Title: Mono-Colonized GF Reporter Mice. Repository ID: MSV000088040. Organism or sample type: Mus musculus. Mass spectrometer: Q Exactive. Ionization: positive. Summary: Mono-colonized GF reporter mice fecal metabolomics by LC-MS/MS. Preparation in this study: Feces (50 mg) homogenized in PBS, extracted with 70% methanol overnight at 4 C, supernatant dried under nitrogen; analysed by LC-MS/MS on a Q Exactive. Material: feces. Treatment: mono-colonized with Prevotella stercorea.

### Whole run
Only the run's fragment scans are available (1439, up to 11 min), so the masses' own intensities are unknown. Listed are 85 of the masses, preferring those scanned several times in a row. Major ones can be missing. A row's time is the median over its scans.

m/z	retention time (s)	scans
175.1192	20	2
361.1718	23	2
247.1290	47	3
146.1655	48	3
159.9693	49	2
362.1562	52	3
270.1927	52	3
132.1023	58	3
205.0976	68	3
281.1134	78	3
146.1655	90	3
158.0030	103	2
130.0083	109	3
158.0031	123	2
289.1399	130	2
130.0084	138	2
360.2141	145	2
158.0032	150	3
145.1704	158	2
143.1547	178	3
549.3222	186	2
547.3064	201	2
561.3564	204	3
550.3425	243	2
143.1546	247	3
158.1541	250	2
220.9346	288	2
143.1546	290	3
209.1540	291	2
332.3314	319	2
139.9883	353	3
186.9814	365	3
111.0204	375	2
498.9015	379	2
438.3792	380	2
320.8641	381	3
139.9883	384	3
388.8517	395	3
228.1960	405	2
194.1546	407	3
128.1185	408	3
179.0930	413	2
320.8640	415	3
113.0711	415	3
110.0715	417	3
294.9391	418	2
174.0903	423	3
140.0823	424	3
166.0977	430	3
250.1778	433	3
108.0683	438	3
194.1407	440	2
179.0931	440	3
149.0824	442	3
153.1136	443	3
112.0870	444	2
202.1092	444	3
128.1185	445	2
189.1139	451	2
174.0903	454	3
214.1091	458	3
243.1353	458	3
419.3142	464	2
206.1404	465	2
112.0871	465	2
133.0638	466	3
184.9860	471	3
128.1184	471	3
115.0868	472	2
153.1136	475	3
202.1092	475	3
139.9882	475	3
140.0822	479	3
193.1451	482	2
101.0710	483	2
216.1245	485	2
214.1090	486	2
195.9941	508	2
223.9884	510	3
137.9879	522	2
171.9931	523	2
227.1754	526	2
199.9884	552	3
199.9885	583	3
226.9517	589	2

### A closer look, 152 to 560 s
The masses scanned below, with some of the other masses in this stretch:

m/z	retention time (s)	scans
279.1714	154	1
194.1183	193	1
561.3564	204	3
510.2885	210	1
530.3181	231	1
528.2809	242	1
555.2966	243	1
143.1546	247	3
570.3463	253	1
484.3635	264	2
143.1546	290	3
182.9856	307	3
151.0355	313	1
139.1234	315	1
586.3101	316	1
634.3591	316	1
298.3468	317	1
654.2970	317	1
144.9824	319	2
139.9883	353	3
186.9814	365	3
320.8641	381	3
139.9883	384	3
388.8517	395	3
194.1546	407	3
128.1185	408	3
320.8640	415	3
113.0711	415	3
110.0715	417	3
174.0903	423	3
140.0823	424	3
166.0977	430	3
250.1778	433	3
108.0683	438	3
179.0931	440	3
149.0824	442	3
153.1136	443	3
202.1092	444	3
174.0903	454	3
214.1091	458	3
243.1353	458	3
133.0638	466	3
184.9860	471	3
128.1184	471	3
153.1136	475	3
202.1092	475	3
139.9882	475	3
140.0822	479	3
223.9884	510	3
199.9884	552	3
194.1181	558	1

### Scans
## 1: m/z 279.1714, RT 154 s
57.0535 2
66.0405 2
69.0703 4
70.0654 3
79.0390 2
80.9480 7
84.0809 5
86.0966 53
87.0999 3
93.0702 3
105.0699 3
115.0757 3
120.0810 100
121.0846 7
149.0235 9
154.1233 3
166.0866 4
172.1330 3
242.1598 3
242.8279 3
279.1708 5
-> Tentative: H-Leu-Phe-OH (C15H22N2O3, [M+H]+), CC(C)CC(N)C(=O)NC(Cc1ccccc1)C(=O)O, or a close isomer. Could also be H-Phe-Leu-OH (CC(C)CC(NC(=O)C(N)Cc1ccccc1)C(=O)O). Compound class: Organic acids and derivatives / Carboxylic acids and derivatives.
Fragment ions: 69.0703 C5H9+; 84.0809 C5H10N+; 86.0966 C5H12N+; 120.0810 C8H10N+; 166.0866 C9H12NO2+; 279.1708 precursor

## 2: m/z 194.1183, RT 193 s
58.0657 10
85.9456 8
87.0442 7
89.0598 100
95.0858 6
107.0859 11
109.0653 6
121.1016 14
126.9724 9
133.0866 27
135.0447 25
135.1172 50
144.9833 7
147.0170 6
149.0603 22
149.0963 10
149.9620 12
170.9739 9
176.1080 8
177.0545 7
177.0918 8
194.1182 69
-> The ion is C11H16NO2+. Estimated probability 0.92.
Fragment ions: 58.0657 C3H8N+; 87.0442 C4H7O2+; 95.0858 C7H11+ (C4H5NO2 lost); 107.0859 C8H11+ (C3H5NO2 lost); 109.0653 C7H9O+ (C4H7NO lost); 121.1016 C9H13+ (C2H3NO2 lost); 135.0447 C8H7O2+ (C3H9N lost); 135.1172 C10H15+ (CHNO2 lost); 149.0603 C9H9O2+ (C2H7N lost); 149.0963 C10H13O+ (CH3NO lost); 176.1080 C11H14NO+ (H2O lost); 177.0918 C11H13O2+ (NH3 lost); 194.1182 precursor

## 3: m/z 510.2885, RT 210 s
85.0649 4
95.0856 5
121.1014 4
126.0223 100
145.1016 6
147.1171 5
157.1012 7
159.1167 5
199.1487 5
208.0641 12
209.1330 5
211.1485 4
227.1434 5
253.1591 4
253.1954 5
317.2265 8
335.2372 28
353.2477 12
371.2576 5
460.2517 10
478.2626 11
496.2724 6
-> Level 3: related to the [M+H]+ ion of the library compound, CC(CCC(=O)NCCS(=O)(=O)O)C1CCC2C3C=CC4CC(=O)CCC4(C)C3CC(O)C12C, with +CH2 (+14.0157 Da). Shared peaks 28, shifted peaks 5. Ion C27H44NO6S+, neutral C27H43NO6S. Probably one more CH2 (methylated form or homolog); the site is not known. The link is tentative.
Fragment ions: 85.0649 C5H9O+; 95.0856 C7H11+; 121.1014 C9H13+; 126.0223 C2H8NO3S+; 145.1016 C11H13+; 147.1171 C11H15+; 157.1012 C12H13+; 159.1167 C12H15+; 199.1487 C15H19+; 208.0641 C7H14NO4S+; 209.1330 C16H17+; 211.1485 C16H19+; 227.1434 C16H19O+; 317.2265 C24H29+; 335.2372 C24H31O+; 353.2477 C24H33O2+; 460.2517 C26H38NO4S+; 478.2626 C26H40NO5S+ (CH4O lost)

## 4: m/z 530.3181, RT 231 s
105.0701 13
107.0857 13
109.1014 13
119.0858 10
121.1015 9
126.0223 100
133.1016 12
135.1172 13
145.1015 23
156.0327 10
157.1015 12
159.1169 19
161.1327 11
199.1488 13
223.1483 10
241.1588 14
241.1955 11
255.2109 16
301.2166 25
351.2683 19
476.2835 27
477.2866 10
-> Ion C27H48NO7S+, likely [M+H]+ of C27H47NO7S; structure open. Estimated probability 0.94. Class: Steroids and steroid derivatives.
Fragment ions: 105.0701 C8H9+; 107.0857 C8H11+; 109.1014 C8H13+; 119.0858 C9H11+; 121.1015 C9H13+; 126.0223 C2H8NO3S+; 133.1016 C10H13+; 135.1172 C10H15+; 145.1015 C11H13+; 156.0327 C3H10NO4S+; 157.1015 C12H13+; 159.1169 C12H15+; 161.1327 C12H17+; 199.1488 C15H19+; 223.1483 C17H19+; 241.1588 C17H21O+; 241.1955 C18H25+; 255.2109 C19H27+; 301.2166 C20H29O2+; 351.2683 C25H35O+; 476.2835 C27H42NO4S+ (3 H2O lost)
Ranked candidates for C27H47NO7S [M+H]+: 0.15 CC(CCCC(=O)NCCS(=O)(=O)O)C1CCC2C3C(O)CC4CC(O)CCC4(C)C3CC(O)C12C (in silico); 0.03 CCC12C(O)CC3C(C(O)CC4CC(O)CCC43C)C1CCC2C(C)CCC(=O)NCCS(=O)(=O)O; 0.82 something else

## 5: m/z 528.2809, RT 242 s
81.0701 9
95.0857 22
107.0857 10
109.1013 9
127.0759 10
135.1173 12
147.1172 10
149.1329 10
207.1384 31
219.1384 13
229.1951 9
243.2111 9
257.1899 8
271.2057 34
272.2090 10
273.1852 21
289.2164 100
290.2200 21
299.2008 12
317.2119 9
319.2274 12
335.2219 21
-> Ion C26H42NO10+, likely [M+NH4]+ of C26H38O10; structure open. Estimated probability 0.95.
Fragment ions: 81.0701 C6H9+; 95.0857 C7H11+; 107.0857 C8H11+; 109.1013 C8H13+; 127.0759 C7H11O2+; 135.1173 C10H15+; 147.1172 C11H15+; 149.1329 C11H17+; 207.1384 C13H19O2+; 219.1384 C14H19O2+; 229.1951 C17H25+; 243.2111 C18H27+; 257.1899 C18H25O+; 271.2057 C19H27O+; 273.1852 C18H25O2+; 289.2164 C19H29O2+; 299.2008 C20H27O2+; 317.2119 C20H29O3+; 319.2274 C20H31O3+; 335.2219 C20H31O4+

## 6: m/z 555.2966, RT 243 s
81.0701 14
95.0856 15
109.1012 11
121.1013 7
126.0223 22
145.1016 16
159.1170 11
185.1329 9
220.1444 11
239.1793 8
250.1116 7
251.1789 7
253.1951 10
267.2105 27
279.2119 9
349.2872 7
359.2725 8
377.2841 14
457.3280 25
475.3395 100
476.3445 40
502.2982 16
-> Ion C27H48NaO8S+, likely [M+Na]+ of C27H48O8S; structure open. Estimated probability 0.97. Class: Steroids and steroid derivatives.
Fragment ions: 81.0701 C6H9+; 95.0856 C7H11+; 109.1012 C8H13+; 121.1013 C9H13+; 145.1016 C11H13+; 159.1170 C12H15+; 185.1329 C14H17+; 239.1793 C18H23+; 251.1789 C19H23+; 253.1951 C19H25+; 267.2105 C20H27+; 377.2841 C22H42NaOS+; 457.3280 C27H46NaO4+ (H2O4S lost); 475.3395 C27H48NaO5+ (SO3 lost); 502.2982 C26H46O7S+•

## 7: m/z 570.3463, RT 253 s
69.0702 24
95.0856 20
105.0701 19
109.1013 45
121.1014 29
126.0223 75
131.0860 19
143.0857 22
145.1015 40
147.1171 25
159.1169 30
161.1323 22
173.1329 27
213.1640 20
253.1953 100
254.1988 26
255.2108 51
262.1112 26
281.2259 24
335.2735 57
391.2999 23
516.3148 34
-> Ion C30H52NO7S+, likely [M+H]+ of C30H51NO7S; structure open. Estimated probability 0.83. Class: Steroids and steroid derivatives.
Fragment ions: 69.0702 C5H9+; 95.0856 C7H11+; 105.0701 C8H9+; 109.1013 C8H13+; 121.1014 C9H13+; 126.0223 C2H8NO3S+; 131.0860 C10H11+; 143.0857 C11H11+; 145.1015 C11H13+; 147.1171 C11H15+; 159.1169 C12H15+; 161.1323 C12H17+; 173.1329 C13H17+; 213.1640 C16H21+; 253.1953 C19H25+; 255.2108 C19H27+; 262.1112 C11H20NO4S+; 281.2259 C21H29+; 391.2999 C28H39O+; 516.3148 C30H46NO4S+ (3 H2O lost)

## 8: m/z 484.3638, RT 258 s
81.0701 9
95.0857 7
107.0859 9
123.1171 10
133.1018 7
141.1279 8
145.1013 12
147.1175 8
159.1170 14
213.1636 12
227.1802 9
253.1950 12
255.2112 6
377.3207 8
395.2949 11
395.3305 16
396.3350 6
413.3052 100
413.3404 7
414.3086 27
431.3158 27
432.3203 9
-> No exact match. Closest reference: trihydroxycholestanoic acid, CC(CCCC(C)C1CCC2C3C(O)CC4CC(O)CCC4(C)C3CC(O)C12C)C(=O)O ([M+NH4]+ 468.3684), shifted by +15.9949 (+O). (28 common, 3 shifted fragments) Formula C27H46O6, [M+NH4]+. Treat the relationship as a lead only.
Fragment ions: 81.0701 C6H9+; 95.0857 C7H11+; 107.0859 C8H11+; 123.1171 C9H15+; 133.1018 C10H13+; 145.1013 C11H13+; 147.1175 C11H15+; 159.1170 C12H15+; 213.1636 C16H21+; 227.1802 C17H23+; 253.1950 C19H25+; 255.2112 C19H27+; 395.2949 C27H39O2+; 413.3052 C27H41O3+; 431.3158 C27H43O4+ (2 H2O + NH3 lost)

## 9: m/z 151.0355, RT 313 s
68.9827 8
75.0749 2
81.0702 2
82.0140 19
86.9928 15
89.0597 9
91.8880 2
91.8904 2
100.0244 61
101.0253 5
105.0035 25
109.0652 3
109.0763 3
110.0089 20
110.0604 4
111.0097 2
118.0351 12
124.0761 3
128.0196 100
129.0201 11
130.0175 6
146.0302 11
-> Likely magnesium adduct ion: MgC5H7N2O2+. Estimated probability 0.79.

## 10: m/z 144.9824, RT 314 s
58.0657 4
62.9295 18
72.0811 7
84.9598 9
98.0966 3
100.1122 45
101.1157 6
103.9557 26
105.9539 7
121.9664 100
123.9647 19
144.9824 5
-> Likely inorganic or metal-containing ion. Estimated probability 0.80.

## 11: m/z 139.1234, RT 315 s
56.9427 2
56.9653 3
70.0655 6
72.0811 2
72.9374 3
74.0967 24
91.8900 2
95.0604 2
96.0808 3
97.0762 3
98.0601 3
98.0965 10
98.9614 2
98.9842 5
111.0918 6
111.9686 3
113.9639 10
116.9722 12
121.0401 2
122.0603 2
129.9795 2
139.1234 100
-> Best ion formula, uncertain: C8H15N2+. This spectrum alone may not be enough to confirm it. Estimated probability 0.78.
Fragment ions: 70.0655 C4H8N+ (C4H7N lost); 72.0811 C4H10N+ (C4H5N lost); 74.0967 C4H12N+ (C4H3N lost); 95.0604 C5H7N2+ (C3H8 lost); 96.0808 C6H10N+ (C2H5N lost); 97.0762 C5H9N2+ (C3H6 lost); 98.0965 C6H12N+ (C2H3N lost); 111.0918 C6H11N2+ (C2H4 lost); 139.1234 precursor

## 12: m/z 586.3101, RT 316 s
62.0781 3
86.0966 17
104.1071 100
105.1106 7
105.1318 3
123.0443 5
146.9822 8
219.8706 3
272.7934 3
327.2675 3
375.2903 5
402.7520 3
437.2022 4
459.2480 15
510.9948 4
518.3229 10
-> Fragments with one fitting formula: 123.0443 C7H7O2+, 104.1071 C5H14NO+, 86.0966 C5H12N+. Possible markers: 104.1071 (choline), 86.0966 (leucine or isoleucine immonium).

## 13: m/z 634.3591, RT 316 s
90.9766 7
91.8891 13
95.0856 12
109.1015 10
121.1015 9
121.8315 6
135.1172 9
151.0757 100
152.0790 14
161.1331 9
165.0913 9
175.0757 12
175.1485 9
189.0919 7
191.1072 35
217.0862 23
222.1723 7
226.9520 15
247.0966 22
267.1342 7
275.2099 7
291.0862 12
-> Best ion formula, uncertain: C34H52NO10+. Estimated probability 0.83.
Fragment ions: 95.0856 C7H11+; 109.1015 C8H13+; 121.1015 C9H13+; 135.1172 C10H15+; 151.0757 C9H11O2+; 161.1331 C12H17+; 165.0913 C10H13O2+; 175.0757 C11H11O2+; 175.1485 C13H19+; 189.0919 C12H13O2+; 191.1072 C12H15O2+; 217.0862 C13H13O3+; 247.0966 C14H15O4+; 291.0862 C15H15O6+

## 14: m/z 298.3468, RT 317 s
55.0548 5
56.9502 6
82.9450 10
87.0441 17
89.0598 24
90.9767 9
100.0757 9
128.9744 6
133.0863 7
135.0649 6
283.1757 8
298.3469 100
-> Best ion formula, uncertain: C20H44N+.

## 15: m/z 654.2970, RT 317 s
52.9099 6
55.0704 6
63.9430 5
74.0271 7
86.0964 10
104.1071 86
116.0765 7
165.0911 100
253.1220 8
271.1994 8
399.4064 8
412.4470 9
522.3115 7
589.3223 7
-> Fragments with one fitting formula: 104.1071 C5H14NO+, 86.0964 C5H12N+. Possible markers: 104.1071 (choline).

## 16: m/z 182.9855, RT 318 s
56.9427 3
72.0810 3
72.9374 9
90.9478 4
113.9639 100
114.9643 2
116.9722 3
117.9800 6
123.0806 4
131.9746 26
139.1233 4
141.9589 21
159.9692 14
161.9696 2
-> Likely inorganic or metal-containing ion. Estimated probability 0.80.

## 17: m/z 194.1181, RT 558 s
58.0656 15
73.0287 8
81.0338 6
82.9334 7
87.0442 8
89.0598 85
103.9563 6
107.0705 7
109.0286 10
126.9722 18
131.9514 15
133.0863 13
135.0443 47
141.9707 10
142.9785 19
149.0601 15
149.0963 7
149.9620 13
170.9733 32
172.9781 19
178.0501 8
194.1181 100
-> The ion is C11H16NO2+. Estimated probability 0.93.
Fragment ions: 58.0656 C3H8N+; 73.0287 C3H5O2+; 81.0338 C5H5O+; 87.0442 C4H7O2+; 109.0286 C6H5O2+ (C5H11N lost); 135.0443 C8H7O2+ (C3H9N lost); 149.0601 C9H9O2+ (C2H7N lost); 149.0963 C10H13O+ (CH3NO lost); 194.1181 precursor

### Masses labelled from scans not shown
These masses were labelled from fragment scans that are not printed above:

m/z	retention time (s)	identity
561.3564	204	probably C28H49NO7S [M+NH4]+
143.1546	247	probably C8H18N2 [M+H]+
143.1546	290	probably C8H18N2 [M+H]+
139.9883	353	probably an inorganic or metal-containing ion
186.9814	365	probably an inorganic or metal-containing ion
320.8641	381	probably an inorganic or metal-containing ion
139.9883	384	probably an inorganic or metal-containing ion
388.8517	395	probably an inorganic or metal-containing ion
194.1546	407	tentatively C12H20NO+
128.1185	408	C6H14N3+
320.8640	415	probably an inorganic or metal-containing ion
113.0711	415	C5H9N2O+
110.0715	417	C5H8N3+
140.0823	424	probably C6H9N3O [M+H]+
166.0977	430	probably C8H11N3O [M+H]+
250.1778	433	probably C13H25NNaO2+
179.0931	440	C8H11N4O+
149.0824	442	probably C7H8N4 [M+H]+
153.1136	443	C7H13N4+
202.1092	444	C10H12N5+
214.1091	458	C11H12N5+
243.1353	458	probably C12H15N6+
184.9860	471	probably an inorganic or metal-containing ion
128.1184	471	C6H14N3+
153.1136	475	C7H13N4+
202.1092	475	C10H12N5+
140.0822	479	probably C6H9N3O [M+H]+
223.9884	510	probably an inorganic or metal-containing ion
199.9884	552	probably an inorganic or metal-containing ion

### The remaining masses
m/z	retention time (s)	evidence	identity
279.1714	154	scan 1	tentatively H-Leu-Phe-OH or an isomer, C15H22N2O3 [M+H]+
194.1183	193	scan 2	C11H16NO2+
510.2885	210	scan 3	probably C27H43NO6S [M+H]+
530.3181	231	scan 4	probably C27H47NO7S [M+H]+
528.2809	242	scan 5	probably C26H38O10 [M+NH4]+
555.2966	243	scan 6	probably C27H48O8S [M+Na]+
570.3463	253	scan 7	probably C30H51NO7S [M+H]+
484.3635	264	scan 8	probably C27H46O6 [M+NH4]+
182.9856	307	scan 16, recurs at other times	probably an inorganic or metal-containing ion (perhaps background, or a peak's tail)
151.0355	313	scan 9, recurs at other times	probably a magnesium adduct ion (perhaps background, or a peak's tail)
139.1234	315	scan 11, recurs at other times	tentatively C8H15N2+ (perhaps background, or a peak's tail)
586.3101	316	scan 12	unlabelled
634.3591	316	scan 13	tentatively C34H52NO10+
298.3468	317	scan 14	tentatively C20H44N+
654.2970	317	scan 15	unlabelled
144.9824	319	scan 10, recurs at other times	probably an inorganic or metal-containing ion (perhaps background, or a peak's tail)
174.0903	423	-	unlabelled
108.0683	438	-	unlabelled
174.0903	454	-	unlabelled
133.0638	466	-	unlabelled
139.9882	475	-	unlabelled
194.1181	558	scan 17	C11H16NO2+